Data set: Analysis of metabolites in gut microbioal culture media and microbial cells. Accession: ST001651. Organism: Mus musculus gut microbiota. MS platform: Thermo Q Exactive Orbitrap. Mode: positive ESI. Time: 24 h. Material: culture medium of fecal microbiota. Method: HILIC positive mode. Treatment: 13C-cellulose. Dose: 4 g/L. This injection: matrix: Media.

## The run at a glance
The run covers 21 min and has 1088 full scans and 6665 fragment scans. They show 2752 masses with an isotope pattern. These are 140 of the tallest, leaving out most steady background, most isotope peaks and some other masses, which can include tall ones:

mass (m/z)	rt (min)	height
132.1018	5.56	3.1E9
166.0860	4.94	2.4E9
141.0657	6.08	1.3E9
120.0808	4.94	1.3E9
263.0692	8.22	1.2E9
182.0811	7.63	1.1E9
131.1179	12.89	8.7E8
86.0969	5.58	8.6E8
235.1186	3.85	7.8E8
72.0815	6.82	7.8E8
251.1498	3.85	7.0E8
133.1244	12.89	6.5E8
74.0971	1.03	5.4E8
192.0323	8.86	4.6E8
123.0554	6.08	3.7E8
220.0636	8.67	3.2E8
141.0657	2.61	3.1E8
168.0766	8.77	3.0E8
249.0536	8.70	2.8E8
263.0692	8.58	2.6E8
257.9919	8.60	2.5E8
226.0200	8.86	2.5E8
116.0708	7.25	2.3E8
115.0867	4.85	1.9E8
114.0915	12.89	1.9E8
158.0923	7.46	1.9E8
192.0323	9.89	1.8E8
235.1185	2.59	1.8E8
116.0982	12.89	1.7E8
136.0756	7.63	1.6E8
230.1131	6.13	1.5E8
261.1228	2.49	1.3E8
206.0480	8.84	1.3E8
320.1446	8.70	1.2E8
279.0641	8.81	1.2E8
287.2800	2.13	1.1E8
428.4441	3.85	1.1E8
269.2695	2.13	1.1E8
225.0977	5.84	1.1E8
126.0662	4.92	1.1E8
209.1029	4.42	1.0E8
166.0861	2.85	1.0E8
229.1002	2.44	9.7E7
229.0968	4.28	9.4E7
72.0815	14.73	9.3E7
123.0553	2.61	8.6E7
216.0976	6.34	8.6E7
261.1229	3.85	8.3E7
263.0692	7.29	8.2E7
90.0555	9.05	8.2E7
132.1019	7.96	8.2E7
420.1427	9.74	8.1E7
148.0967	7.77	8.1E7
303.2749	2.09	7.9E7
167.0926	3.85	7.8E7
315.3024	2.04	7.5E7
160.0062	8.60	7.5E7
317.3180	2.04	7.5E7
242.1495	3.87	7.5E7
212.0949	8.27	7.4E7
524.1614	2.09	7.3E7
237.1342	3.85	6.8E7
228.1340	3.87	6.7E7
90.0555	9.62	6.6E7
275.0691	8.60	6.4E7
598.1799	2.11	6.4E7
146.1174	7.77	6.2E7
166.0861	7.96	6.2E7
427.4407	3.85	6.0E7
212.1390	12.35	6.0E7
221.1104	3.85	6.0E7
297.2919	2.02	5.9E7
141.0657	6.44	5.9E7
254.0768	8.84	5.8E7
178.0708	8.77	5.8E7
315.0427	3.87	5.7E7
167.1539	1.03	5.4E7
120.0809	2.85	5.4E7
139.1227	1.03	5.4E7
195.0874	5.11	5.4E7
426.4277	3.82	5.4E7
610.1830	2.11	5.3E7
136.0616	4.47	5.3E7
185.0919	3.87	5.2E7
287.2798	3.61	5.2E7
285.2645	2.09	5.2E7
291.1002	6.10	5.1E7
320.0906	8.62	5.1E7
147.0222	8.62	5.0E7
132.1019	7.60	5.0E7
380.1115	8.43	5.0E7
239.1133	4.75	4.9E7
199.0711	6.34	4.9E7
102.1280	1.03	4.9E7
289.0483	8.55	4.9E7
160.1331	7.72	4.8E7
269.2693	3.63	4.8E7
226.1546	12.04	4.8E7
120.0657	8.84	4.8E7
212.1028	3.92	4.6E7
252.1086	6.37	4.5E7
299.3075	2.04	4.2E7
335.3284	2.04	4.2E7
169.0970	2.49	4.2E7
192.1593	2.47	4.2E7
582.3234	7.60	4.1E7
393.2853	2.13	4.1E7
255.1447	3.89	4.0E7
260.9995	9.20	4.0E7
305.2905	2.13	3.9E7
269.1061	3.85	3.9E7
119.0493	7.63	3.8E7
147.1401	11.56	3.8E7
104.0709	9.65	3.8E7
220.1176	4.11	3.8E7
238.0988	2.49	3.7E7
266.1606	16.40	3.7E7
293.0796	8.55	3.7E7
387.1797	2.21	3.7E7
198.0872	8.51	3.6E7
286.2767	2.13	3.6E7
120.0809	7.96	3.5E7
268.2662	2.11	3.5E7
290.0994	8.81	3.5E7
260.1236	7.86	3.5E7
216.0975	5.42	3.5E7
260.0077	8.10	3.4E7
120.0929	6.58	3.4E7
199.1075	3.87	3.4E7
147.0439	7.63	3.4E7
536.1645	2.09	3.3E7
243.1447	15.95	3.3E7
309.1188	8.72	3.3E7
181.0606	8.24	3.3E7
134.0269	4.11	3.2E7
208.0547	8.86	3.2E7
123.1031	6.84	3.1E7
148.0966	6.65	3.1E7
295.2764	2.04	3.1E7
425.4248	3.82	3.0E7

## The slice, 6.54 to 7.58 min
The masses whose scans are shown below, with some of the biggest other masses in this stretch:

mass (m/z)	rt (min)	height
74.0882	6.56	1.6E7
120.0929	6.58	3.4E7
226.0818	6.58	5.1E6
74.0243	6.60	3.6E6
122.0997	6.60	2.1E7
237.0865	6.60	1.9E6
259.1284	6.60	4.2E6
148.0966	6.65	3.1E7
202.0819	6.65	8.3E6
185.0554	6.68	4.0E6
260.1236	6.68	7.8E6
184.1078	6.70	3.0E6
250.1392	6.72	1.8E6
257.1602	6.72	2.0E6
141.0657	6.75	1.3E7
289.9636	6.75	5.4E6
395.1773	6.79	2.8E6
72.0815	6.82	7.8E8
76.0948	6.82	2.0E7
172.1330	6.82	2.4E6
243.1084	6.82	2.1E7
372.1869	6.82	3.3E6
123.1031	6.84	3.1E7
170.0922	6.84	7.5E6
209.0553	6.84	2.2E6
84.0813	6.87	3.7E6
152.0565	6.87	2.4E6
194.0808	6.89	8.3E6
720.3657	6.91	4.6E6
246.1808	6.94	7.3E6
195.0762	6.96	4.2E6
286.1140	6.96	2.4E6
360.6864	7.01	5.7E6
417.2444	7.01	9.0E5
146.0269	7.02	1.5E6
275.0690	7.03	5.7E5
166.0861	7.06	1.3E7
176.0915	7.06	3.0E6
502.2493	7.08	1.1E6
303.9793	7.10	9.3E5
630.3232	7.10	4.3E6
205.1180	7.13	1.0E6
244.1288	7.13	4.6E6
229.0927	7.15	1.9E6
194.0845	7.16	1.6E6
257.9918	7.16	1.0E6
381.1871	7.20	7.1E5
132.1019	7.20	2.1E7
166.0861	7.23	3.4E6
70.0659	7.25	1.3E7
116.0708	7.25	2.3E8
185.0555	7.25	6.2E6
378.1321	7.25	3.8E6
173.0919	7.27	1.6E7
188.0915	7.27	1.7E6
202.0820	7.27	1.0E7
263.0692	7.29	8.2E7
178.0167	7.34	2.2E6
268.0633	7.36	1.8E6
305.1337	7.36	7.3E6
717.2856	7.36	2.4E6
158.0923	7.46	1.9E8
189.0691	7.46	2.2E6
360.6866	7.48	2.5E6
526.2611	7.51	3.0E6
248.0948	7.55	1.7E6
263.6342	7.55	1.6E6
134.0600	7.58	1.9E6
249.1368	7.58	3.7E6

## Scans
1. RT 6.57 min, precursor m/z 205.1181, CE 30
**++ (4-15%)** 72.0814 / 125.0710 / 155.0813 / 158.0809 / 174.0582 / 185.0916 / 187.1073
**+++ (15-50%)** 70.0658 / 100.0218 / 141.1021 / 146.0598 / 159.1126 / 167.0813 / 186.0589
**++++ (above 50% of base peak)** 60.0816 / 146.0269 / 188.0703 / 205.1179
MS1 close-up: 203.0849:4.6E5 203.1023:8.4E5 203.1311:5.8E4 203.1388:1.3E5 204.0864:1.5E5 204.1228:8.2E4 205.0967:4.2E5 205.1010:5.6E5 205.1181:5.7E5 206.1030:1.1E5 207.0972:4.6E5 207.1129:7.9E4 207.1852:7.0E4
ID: Tentative composition C8H17N2O4+. The spectrum may be mixed.

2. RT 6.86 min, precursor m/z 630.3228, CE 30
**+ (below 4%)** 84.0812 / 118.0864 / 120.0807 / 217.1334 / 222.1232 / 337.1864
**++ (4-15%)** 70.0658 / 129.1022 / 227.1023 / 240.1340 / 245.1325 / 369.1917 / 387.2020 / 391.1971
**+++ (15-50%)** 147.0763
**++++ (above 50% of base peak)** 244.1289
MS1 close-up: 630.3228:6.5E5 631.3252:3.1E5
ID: C30H44N7O8+; most likely C30H43N7O8 as [M+H]+. No structure assigned. Likely class: Polypeptides.
Structure candidates for C30H43N7O8 [M+H]+, most likely first:
NCCCCC(NC(=O)C1CCC(=O)N1)C(=O)NC(Cc1ccccc1)C(=O)N1CCCC1C(=O)NC(CCC(N)=O)C(=O)O (in silico): 23%
other: 77%
Assigned peaks:
m/z 391.1971 C19H27N4O5+
m/z 244.1289 C10H18N3O4+
m/z 240.1340 C11H18N3O3+
m/z 227.1023 C10H15N2O4+
m/z 147.0763 C5H11N2O3+
m/z 129.1022 C6H13N2O+
m/z 70.0658 C4H8N+

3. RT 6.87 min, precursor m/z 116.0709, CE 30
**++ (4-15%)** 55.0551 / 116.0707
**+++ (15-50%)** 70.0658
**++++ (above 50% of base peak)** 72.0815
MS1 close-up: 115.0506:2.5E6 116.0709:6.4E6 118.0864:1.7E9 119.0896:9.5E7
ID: The ion is C5H10NO2+.
Assigned peaks:
m/z 116.0707 C5H10NO2+ (precursor)
m/z 72.0815 C4H10N+ loss of CO2
m/z 70.0658 C4H8N+ loss of CH2O2
m/z 55.0551 C4H7+ loss of CH3NO2

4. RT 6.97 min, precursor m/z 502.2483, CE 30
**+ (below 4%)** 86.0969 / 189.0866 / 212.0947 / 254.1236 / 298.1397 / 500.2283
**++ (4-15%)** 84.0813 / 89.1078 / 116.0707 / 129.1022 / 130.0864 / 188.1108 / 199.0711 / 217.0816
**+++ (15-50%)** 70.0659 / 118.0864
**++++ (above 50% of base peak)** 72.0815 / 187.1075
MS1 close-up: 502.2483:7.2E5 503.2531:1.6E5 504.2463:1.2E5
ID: C21H36N5O9+; most likely C21H35N5O9 as [M+H]+. No structure assigned.
Assigned peaks:
m/z 217.0816 C8H13N2O5+
m/z 199.0711 C8H11N2O4+
m/z 187.1075 C8H15N2O3+
m/z 130.0864 C6H12NO2+
m/z 129.1022 C6H13N2O+
m/z 118.0864 C5H12NO2+
m/z 116.0707 C5H10NO2+
m/z 89.1078 C4H13N2+
m/z 84.0813 C5H10N+
m/z 72.0815 C4H10N+
m/z 70.0659 C4H8N+

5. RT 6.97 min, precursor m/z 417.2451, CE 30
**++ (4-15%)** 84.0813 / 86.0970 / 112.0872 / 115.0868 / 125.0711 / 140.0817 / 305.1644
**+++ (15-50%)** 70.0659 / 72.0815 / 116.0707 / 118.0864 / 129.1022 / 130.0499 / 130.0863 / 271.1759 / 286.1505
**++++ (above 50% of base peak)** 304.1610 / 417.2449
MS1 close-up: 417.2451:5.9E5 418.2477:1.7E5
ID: C17H33N6O6+; most likely C17H32N6O6 as [M+H]+. No structure assigned. Likely class: Polypeptides.
Assigned peaks:
m/z 417.2449 C17H33N6O6+ (precursor)
m/z 304.1610 C11H22N5O5+
m/z 286.1505 C11H20N5O4+
m/z 271.1759 C12H23N4O3+
m/z 140.0817 C6H10N3O+
m/z 130.0863 C6H12NO2+
m/z 130.0499 C5H8NO3+
m/z 129.1022 C6H13N2O+
m/z 125.0711 C6H9N2O+
m/z 118.0864 C5H12NO2+
m/z 116.0707 C5H10NO2+
m/z 115.0868 C5H11N2O+
m/z 112.0872 C5H10N3+
m/z 86.0970 C5H12N+
m/z 84.0813 C5H10N+
m/z 72.0815 C4H10N+
m/z 70.0659 C4H8N+

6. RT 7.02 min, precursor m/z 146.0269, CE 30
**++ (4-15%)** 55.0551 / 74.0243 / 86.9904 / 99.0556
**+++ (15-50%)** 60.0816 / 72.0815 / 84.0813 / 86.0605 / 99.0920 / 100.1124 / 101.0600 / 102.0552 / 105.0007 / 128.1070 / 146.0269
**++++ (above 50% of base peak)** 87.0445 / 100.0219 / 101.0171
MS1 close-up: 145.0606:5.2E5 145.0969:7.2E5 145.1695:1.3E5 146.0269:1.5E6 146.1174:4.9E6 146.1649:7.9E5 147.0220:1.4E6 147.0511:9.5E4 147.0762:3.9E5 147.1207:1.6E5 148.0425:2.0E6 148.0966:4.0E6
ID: C5H8NO2S+; most likely C5H7NO2S as [M+H]+. No structure assigned. The spectrum may be mixed.

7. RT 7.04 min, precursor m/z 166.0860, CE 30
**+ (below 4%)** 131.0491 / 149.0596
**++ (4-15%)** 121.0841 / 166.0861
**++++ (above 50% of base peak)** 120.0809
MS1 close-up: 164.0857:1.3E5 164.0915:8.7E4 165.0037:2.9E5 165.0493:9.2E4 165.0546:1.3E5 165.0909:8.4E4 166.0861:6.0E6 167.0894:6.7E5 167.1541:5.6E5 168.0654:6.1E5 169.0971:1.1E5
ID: Level 2: Phenylalanine | C9H11NO2 | [M+H]+ | NC(Cc1ccccc1)C(=O)O.
Assigned peaks:
m/z 166.0861 C9H12NO2+ (precursor)
m/z 149.0596 C9H9O2+ loss of NH3
m/z 131.0491 C9H7O+ loss of H2O + NH3
m/z 120.0809 C8H10N+ loss of CH2O2

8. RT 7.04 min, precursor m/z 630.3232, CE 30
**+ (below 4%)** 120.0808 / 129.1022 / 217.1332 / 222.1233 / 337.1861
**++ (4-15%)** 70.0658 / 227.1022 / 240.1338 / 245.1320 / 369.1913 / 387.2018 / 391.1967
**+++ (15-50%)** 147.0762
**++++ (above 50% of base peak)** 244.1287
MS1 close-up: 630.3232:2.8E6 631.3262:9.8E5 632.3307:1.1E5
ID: C30H44N7O8+; most likely C30H43N7O8 as [M+H]+. No structure assigned. Likely class: Polypeptides.
Structure candidates for C30H43N7O8 [M+H]+, most likely first:
NCCCCC(NC(=O)C1CCC(=O)N1)C(=O)NC(Cc1ccccc1)C(=O)N1CCCC1C(=O)NC(CCC(N)=O)C(=O)O (in silico): 23%
other: 77%
Assigned peaks:
m/z 244.1287 C10H18N3O4+
m/z 240.1338 C11H18N3O3+
m/z 227.1022 C10H15N2O4+
m/z 147.0762 C5H11N2O3+
m/z 70.0658 C4H8N+

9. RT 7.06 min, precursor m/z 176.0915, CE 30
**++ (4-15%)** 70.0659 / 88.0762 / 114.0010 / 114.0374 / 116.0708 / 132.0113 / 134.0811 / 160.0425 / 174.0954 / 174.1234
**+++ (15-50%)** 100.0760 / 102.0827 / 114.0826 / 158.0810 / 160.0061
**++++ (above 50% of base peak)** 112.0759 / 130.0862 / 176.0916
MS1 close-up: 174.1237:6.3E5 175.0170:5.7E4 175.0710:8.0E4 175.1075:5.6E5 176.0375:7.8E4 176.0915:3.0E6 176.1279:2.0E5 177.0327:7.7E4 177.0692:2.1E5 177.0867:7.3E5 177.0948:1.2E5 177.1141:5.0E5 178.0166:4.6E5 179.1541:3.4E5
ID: C7H14NO4+; most likely C7H13NO4 as [M+H]+. No structure assigned. Likely class: Carboxylic acids and derivatives.
Structure candidates for C7H13NO4 [M+H]+, most likely first:
2-(ethylamino)pentanedioic acid, CCNC(CCC(=O)O)C(=O)O: 13%
other: 87%
Assigned peaks:
m/z 176.0916 C7H14NO4+ (precursor)
m/z 158.0810 C7H12NO3+ loss of H2O
m/z 134.0811 C5H12NO3+ loss of C2H2O
m/z 130.0862 C6H12NO2+ loss of CH2O2
m/z 116.0708 C5H10NO2+ loss of C2H4O2
m/z 112.0759 C6H10NO+ loss of CH2O2 + H2O
m/z 100.0760 C5H10NO+ loss of C2H4O3
m/z 88.0762 C4H10NO+ loss of C3H4O3
m/z 70.0659 C4H8N+

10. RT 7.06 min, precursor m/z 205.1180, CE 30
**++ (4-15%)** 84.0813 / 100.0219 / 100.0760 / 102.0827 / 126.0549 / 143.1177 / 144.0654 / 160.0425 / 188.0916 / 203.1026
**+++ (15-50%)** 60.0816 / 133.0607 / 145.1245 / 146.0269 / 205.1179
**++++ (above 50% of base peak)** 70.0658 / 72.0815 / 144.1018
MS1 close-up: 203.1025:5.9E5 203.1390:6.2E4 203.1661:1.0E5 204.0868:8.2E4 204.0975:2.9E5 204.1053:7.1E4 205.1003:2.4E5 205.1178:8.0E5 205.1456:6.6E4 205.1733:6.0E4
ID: The ion is C8H17N2O4+.
Assigned peaks:
m/z 205.1179 C8H17N2O4+ (precursor)
m/z 188.0916 C8H14NO4+ loss of NH3
m/z 144.1018 C7H14NO2+ loss of CH3NO2
m/z 144.0654 C6H10NO3+ loss of C2H7NO
m/z 143.1177 C7H15N2O+ loss of CH2O3
m/z 133.0607 C4H9N2O3+ loss of C4H8O
m/z 126.0549 C6H8NO2+
m/z 100.0760 C5H10NO+
m/z 84.0813 C5H10N+
m/z 72.0815 C4H10N+
m/z 70.0658 C4H8N+
m/z 60.0816 C3H10N+

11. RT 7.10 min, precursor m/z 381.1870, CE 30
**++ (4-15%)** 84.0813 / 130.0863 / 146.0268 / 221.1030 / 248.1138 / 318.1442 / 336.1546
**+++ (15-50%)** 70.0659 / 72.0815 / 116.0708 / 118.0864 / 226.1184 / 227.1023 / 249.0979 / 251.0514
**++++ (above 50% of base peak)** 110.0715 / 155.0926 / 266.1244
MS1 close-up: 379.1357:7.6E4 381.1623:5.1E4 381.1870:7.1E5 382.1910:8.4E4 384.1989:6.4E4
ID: C16H25N6O5+; most likely C16H24N6O5 as [M+H]+. No structure assigned. Likely class: Carboxylic acids and derivatives.
Structure candidates for C16H24N6O5 [M+H]+, most likely first:
NC(=O)CCC(NC(=O)C(N)Cc1cnc[nH]1)C(=O)N1CCCC1C(=O)O: 43%
other: 57%
Assigned peaks:
m/z 266.1244 C11H16N5O3+
m/z 249.0979 C11H13N4O3+
m/z 248.1138 C11H14N5O2+
m/z 227.1023 C10H15N2O4+
m/z 226.1184 C10H16N3O3+
m/z 221.1030 C10H13N4O2+
m/z 155.0926 C6H11N4O+
m/z 130.0863 C6H12NO2+
m/z 118.0864 C5H12NO2+
m/z 116.0708 C5H10NO2+
m/z 110.0715 C5H8N3+
m/z 84.0813 C5H10N+
m/z 72.0815 C4H10N+
m/z 70.0659 C4H8N+

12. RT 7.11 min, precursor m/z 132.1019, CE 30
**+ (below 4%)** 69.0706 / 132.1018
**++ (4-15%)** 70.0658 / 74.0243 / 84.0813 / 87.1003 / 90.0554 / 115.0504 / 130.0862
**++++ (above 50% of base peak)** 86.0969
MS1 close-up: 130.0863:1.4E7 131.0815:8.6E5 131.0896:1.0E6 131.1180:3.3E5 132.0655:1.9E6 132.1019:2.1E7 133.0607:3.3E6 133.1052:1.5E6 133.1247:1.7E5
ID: The ion is C6H14NO2+. Likely class: Carboxylic acids and derivatives.
Assigned peaks:
m/z 132.1018 C6H14NO2+ (precursor)
m/z 90.0554 C3H8NO2+ loss of C3H6
m/z 86.0969 C5H12N+ loss of CH2O2
m/z 84.0813 C5H10N+ loss of CH4O2
m/z 74.0243 C2H4NO2+ loss of C4H10
m/z 70.0658 C4H8N+ loss of C2H6O2

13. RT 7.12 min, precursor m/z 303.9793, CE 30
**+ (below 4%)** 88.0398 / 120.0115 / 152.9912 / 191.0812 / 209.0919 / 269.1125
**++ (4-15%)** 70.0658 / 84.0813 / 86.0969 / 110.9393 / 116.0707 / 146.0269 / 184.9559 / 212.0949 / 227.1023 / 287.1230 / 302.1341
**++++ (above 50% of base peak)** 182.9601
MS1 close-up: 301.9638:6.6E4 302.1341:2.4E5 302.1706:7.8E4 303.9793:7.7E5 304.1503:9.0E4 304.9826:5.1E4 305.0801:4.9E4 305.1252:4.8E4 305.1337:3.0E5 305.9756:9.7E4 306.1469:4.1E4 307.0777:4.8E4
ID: Fragments with one fitting formula: 86.0969 C5H12N+, 84.0813 C5H10N+, 70.0658 C4H8N+. Tentative formulas, best first: C6H12NO7P2S+ 0.36. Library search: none.

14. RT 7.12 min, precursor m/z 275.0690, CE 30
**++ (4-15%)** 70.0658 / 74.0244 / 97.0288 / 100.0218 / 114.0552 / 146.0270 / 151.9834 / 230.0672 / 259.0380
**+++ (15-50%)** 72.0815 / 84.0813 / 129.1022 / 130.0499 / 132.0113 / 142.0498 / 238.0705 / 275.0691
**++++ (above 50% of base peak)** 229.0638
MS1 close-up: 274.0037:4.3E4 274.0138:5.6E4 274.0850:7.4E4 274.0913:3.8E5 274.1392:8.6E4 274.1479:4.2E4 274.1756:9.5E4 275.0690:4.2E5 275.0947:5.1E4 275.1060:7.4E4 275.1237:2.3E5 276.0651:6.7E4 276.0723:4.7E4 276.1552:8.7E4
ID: C10H15N2O5S+ fits the precursor's mass; [M+H]+ of C10H14N2O5S. Structure not assigned.
Assigned peaks:
m/z 275.0691 C10H15N2O5S+ (precursor)
m/z 259.0380 C9H11N2O5S+ loss of CH4
m/z 229.0638 C9H13N2O3S+ loss of CH2O2
m/z 146.0270 C5H8NO2S+
m/z 142.0498 C6H8NO3+
m/z 132.0113 C4H6NO2S+
m/z 130.0499 C5H8NO3+
m/z 129.1022 C6H13N2O+
m/z 114.0552 C5H8NO2+
m/z 100.0218 C4H6NS+
m/z 97.0288 C5H5O2+
m/z 84.0813 C5H10N+
m/z 74.0244 C2H4NO2+
m/z 72.0815 C4H10N+
m/z 70.0658 C4H8N+

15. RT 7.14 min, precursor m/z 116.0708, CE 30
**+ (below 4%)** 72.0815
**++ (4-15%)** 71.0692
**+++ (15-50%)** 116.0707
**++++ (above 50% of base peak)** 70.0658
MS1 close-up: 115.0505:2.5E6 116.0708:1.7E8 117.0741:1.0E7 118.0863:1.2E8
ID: The ion is C5H10NO2+. Likely class: Carboxylic acids and derivatives. Possibly formed in the source.
Assigned peaks:
m/z 116.0707 C5H10NO2+ (precursor)
m/z 70.0658 C4H8N+ loss of CH2O2

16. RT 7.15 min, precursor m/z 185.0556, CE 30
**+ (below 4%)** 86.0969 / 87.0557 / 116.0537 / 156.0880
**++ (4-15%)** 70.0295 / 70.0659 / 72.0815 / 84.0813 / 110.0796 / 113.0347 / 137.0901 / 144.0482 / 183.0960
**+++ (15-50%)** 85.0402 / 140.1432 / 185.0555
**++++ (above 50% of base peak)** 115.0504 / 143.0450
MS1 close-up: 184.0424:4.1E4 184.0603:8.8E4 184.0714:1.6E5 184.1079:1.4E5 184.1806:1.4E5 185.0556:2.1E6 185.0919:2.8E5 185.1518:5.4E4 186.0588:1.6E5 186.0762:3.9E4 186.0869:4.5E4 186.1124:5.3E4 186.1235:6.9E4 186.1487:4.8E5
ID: The ion is C7H9N2O4+.
Assigned peaks:
m/z 185.0555 C7H9N2O4+ (precursor)
m/z 143.0450 C5H7N2O3+ loss of C2H2O
m/z 115.0504 C4H7N2O2+ loss of C3H2O2
m/z 113.0347 C4H5N2O2+ loss of C3H4O2
m/z 85.0402 C3H5N2O+
m/z 70.0659 C4H8N+
m/z 70.0295 C3H4NO+

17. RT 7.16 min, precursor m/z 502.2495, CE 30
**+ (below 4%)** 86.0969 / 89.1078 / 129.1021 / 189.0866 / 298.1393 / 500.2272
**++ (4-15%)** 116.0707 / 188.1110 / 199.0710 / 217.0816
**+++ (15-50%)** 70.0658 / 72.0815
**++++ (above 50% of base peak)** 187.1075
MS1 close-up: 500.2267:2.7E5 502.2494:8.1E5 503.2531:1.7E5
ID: C21H36N5O9+; most likely C21H35N5O9 as [M+H]+. No structure assigned. Likely class: Polypeptides.
Assigned peaks:
m/z 217.0816 C8H13N2O5+
m/z 199.0710 C8H11N2O4+
m/z 187.1075 C8H15N2O3+
m/z 116.0707 C5H10NO2+
m/z 72.0815 C4H10N+
m/z 70.0658 C4H8N+

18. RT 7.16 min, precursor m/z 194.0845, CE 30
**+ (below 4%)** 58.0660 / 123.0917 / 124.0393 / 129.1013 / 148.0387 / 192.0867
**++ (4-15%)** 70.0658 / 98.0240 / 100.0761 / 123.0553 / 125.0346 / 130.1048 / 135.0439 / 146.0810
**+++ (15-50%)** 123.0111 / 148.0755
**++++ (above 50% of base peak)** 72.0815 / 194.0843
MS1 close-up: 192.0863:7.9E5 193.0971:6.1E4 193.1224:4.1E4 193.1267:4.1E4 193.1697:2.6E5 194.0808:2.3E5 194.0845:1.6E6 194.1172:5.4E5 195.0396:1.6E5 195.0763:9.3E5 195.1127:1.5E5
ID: The ion is C7H16NO3S+. This ion alone may not settle the call.
Assigned peaks:
m/z 194.0843 C7H16NO3S+ (precursor)
m/z 146.0810 C6H12NO3+ loss of CH4S
m/z 123.0111 C3H7O3S+ loss of C4H9N
m/z 100.0761 C5H10NO+ loss of C2H6O2S
m/z 98.0240 C4H4NO2+
m/z 72.0815 C4H10N+
m/z 70.0658 C4H8N+
m/z 58.0660 C3H8N+

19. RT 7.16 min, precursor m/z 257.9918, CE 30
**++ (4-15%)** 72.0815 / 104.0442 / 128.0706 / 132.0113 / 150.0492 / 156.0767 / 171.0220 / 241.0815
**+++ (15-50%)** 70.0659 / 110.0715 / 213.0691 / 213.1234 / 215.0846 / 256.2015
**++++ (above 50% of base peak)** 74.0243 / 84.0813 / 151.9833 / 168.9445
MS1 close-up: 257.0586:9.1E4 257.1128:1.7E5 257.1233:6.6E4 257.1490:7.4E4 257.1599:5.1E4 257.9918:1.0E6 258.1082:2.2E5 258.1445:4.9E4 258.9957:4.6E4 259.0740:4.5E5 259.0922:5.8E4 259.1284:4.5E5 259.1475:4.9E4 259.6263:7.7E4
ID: C6H12NO4S3+; most likely C6H11NO4S3 as [M+H]+. No structure assigned. Likely class: Carboxylic acids and derivatives.
Structure candidates for C6H11NO4S3 [M+H]+, most likely first:
NC(CSSSCCC(=O)O)C(=O)O (in silico): 13%
other: 87%
Assigned peaks:
m/z 168.9445 C3H5O2S3+ loss of C3H7NO2
m/z 151.9833 C3H6NO2S2+
m/z 132.0113 C4H6NO2S+
m/z 128.0706 C6H10NO2+
m/z 84.0813 C5H10N+
m/z 74.0243 C2H4NO2+
m/z 72.0815 C4H10N+
m/z 70.0659 C4H8N+

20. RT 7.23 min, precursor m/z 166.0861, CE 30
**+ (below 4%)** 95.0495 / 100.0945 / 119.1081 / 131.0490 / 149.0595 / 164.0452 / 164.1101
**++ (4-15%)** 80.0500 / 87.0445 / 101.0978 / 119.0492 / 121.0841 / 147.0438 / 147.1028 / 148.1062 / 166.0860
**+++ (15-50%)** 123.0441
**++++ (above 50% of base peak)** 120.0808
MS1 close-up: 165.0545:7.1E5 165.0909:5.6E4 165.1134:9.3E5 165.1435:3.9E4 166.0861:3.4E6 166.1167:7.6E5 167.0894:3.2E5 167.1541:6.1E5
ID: C9H12NO2+; most likely C9H11NO2 as [M+H]+. No structure assigned.
Structure candidates for C9H11NO2 [M+H]+, most likely first:
Phenylalanine, NC(Cc1ccccc1)C(=O)O: 36%
other: 64%
Assigned peaks:
m/z 166.0860 C9H12NO2+ (precursor)
m/z 123.0441 C7H7O2+ loss of C2H5N
m/z 120.0808 C8H10N+ loss of CH2O2
m/z 119.0492 C8H7O+ loss of CH5NO
m/z 87.0445 C4H7O2+ loss of C5H5N
m/z 80.0500 C5H6N+ loss of C4H6O2

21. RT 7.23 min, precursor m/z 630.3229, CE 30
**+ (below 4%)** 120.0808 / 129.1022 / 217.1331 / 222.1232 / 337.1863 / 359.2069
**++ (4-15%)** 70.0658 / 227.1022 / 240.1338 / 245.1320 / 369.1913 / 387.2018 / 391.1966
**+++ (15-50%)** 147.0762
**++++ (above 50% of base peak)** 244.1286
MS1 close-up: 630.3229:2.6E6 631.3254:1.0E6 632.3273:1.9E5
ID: C30H44N7O8+; most likely C30H43N7O8 as [M+H]+. No structure assigned.
Structure candidates for C30H43N7O8 [M+H]+, most likely first:
NCCCCC(NC(=O)C1CCC(=O)N1)C(=O)NC(Cc1ccccc1)C(=O)N1CCCC1C(=O)NC(CCC(N)=O)C(=O)O (in silico): 23%
other: 77%
Assigned peaks:
m/z 244.1286 C10H18N3O4+
m/z 240.1338 C11H18N3O3+
m/z 227.1022 C10H15N2O4+
m/z 147.0762 C5H11N2O3+
m/z 70.0658 C4H8N+

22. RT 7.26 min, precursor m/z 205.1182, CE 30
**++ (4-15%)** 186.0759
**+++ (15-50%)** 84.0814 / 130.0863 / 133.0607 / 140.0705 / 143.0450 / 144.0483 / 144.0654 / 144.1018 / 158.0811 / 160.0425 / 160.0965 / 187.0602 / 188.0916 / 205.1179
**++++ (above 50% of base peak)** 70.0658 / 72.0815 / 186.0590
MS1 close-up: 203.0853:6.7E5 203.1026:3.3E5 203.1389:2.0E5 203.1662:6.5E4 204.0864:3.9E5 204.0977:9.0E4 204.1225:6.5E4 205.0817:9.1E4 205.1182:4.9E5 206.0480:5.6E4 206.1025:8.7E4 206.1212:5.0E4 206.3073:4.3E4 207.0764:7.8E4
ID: The ion is C8H17N2O4+.
Assigned peaks:
m/z 205.1179 C8H17N2O4+ (precursor)
m/z 188.0916 C8H14NO4+ loss of NH3
m/z 160.0965 C7H14NO3+ loss of CH3NO
m/z 158.0811 C7H12NO3+ loss of CH5NO
m/z 144.1018 C7H14NO2+ loss of CH3NO2
m/z 144.0654 C6H10NO3+ loss of C2H7NO
m/z 143.0450 C5H7N2O3+
m/z 140.0705 C7H10NO2+
m/z 133.0607 C4H9N2O3+ loss of C4H8O
m/z 130.0863 C6H12NO2+ loss of C2H5NO2
m/z 84.0814 C5H10N+
m/z 72.0815 C4H10N+
m/z 70.0658 C4H8N+

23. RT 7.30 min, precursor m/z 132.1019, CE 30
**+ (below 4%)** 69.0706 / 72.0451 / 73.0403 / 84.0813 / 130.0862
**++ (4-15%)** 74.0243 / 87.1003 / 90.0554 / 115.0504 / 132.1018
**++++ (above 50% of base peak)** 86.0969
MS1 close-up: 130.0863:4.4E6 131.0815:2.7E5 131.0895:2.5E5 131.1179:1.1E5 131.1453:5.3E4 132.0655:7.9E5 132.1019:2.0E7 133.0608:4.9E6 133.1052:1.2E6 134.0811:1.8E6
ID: C6H14NO2+; most likely C6H13NO2 as [M+H]+. No structure assigned. Likely class: Carboxylic acids and derivatives.
Structure candidates for C6H13NO2 [M+H]+, most likely first:
Leucine, CC(C)CC(N)C(=O)O: 31%
Isoleucine, CCC(C)C(N)C(=O)O: 5%
other: 64%
Assigned peaks:
m/z 132.1018 C6H14NO2+ (precursor)
m/z 90.0554 C3H8NO2+ loss of C3H6
m/z 86.0969 C5H12N+ loss of CH2O2
m/z 74.0243 C2H4NO2+ loss of C4H10

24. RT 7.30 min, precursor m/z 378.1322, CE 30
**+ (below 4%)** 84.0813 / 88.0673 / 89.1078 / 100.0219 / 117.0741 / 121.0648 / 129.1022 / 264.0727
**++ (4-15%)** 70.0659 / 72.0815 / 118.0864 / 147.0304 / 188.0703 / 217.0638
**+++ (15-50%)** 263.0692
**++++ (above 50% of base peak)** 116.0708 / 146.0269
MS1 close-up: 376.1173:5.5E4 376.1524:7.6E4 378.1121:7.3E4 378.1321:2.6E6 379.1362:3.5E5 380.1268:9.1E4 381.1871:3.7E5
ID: Tentative formulas, best first: C14H24N3O7S+ 0.59. If right, neutral C14H23N3O7S, [M+H]+. Assuming C14H24N3O7S+: fragment formulas: 263.0692 C9H15N2O5S+, 217.0638 C8H13N2O3S+, 188.0703 C11H10NO2+, 146.0269 C5H8NO2S+, 118.0864 C5H12NO2+, 116.0708 C5H10NO2+, 72.0815 C4H10N+, 70.0659 C4H8N+. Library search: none.

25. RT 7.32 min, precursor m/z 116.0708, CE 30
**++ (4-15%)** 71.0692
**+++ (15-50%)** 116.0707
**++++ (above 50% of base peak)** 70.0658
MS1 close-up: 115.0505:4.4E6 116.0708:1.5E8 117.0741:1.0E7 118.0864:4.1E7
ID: Proline, O=C(O)C1CCCN1; C5H9NO2, [M+H]+. No standard was run. Likely class: Carboxylic acids and derivatives.
Structure candidates for C5H9NO2 [M+H]+, most likely first:
Proline, O=C(O)C1CCCN1: 92%
other: 8%
Assigned peaks:
m/z 116.0707 C5H10NO2+ (precursor)
m/z 70.0658 C4H8N+ pyrrolinium (proline/pyrrolidine immonium)

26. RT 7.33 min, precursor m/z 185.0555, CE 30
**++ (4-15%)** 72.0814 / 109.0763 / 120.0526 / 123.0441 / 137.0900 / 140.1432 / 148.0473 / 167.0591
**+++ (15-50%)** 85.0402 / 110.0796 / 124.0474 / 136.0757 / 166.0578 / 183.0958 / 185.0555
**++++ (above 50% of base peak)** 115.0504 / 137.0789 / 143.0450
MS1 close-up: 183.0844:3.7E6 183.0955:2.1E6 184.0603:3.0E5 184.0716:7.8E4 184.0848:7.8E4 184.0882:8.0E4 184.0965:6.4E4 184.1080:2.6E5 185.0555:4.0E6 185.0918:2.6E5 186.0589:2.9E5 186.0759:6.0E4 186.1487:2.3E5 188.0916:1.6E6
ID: The ion is C7H9N2O4+.

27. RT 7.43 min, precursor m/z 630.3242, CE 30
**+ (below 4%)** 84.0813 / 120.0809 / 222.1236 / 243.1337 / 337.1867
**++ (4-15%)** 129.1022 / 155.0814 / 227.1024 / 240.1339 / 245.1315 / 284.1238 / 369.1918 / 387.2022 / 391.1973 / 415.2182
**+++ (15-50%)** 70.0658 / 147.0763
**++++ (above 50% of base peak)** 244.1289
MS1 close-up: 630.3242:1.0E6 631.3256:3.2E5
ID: C30H44N7O8+; most likely C30H43N7O8 as [M+H]+. No structure assigned. Likely class: Polypeptides.
Structure candidates for C30H43N7O8 [M+H]+, most likely first:
NCCCCC(NC(=O)C1CCC(=O)N1)C(=O)NC(Cc1ccccc1)C(=O)N1CCCC1C(=O)NC(CCC(N)=O)C(=O)O (in silico): 23%
other: 77%
Assigned peaks:
m/z 415.2182 C18H31N4O7+
m/z 391.1973 C19H27N4O5+
m/z 284.1238 C12H18N3O5+
m/z 244.1289 C10H18N3O4+
m/z 240.1339 C11H18N3O3+
m/z 227.1024 C10H15N2O4+
m/z 155.0814 C7H11N2O2+
m/z 147.0763 C5H11N2O3+
m/z 129.1022 C6H13N2O+
m/z 70.0658 C4H8N+

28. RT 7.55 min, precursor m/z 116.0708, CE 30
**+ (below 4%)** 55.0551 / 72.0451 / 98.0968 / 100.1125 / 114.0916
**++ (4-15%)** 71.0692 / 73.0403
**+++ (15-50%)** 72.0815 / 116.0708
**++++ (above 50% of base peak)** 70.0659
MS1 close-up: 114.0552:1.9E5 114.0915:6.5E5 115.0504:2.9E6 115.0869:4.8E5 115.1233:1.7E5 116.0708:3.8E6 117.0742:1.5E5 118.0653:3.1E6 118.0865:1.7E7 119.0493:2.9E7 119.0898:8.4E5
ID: The ion is C5H10NO2+. Likely class: Carboxylic acids and derivatives. Possibly formed in the source.
Assigned peaks:
m/z 116.0708 C5H10NO2+ (precursor)
m/z 72.0815 C4H10N+ loss of CO2
m/z 70.0659 C4H8N+ loss of CH2O2

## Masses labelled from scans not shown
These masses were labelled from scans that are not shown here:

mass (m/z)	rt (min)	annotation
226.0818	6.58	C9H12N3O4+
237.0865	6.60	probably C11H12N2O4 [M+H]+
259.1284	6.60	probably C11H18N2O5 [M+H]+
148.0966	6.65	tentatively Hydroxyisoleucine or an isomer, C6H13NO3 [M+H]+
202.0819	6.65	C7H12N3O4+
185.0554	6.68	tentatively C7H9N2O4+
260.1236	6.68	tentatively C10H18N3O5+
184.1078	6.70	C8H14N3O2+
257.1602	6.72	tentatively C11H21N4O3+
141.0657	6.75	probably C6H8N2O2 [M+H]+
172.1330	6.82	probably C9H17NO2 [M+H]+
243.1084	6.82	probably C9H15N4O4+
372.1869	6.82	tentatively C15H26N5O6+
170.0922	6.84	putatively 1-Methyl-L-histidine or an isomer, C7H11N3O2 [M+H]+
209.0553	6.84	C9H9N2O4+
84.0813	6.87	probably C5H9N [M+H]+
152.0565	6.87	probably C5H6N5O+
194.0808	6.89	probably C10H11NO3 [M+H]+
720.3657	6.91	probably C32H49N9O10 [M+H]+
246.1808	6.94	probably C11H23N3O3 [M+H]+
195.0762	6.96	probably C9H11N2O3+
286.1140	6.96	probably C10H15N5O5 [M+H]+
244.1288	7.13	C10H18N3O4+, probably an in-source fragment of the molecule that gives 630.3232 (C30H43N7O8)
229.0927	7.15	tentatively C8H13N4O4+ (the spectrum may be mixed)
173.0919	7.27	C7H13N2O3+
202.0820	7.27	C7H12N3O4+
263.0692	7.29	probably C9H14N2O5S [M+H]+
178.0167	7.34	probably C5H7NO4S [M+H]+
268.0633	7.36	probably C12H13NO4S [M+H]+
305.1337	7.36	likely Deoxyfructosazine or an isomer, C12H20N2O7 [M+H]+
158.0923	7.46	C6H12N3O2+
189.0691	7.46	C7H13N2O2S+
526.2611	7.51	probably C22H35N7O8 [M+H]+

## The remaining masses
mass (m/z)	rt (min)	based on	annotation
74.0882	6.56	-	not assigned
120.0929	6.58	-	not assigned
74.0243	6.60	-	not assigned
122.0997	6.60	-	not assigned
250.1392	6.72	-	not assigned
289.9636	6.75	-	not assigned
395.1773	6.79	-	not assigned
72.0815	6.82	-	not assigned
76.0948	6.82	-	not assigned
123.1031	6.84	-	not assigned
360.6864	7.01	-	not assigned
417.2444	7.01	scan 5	probably C17H32N6O6 [M+H]+
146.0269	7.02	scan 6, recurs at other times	probably C5H7NO2S [M+H]+ (the spectrum may be mixed) (perhaps background, or a peak's tail)
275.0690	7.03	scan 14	probably C10H14N2O5S [M+H]+
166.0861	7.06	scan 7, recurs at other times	putatively Phenylalanine, C9H11NO2 [M+H]+ (perhaps background, or a peak's tail)
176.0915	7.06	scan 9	probably C7H13NO4 [M+H]+
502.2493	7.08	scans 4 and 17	probably C21H35N5O9 [M+H]+
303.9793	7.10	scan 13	not assigned
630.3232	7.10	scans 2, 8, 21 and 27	probably C30H43N7O8 [M+H]+
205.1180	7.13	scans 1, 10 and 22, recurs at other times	tentatively C8H17N2O4+ (the spectrum may be mixed) (perhaps background, or a peak's tail)
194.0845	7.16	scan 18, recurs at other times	probably C7H16NO3S+ (perhaps background, or a peak's tail)
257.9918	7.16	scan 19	probably C6H11NO4S3 [M+H]+
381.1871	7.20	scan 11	probably C16H24N6O5 [M+H]+
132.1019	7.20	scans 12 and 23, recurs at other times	probably C6H13NO2 [M+H]+ (perhaps background, or a peak's tail)
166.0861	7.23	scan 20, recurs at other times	probably C9H11NO2 [M+H]+ (perhaps background, or a peak's tail)
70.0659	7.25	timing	probably an in-source fragment of the molecule that gives 116.0708 (Proline)
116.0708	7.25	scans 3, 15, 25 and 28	Proline, C5H9NO2 [M+H]+
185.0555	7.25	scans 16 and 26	C7H9N2O4+
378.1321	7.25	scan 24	not assigned
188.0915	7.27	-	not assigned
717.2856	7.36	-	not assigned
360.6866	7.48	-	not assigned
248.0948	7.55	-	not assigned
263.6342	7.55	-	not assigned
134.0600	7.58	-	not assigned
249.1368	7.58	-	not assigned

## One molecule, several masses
- At 7.10 min, 2 masses probably come from one molecule, C30H43N7O8: 630.3232 [M+H]+ and 244.1288 fragment.
- At 7.25 min, 2 masses probably come from one molecule, Proline (C5H9NO2): 116.0708 [M+H]+ and 70.0659 fragment.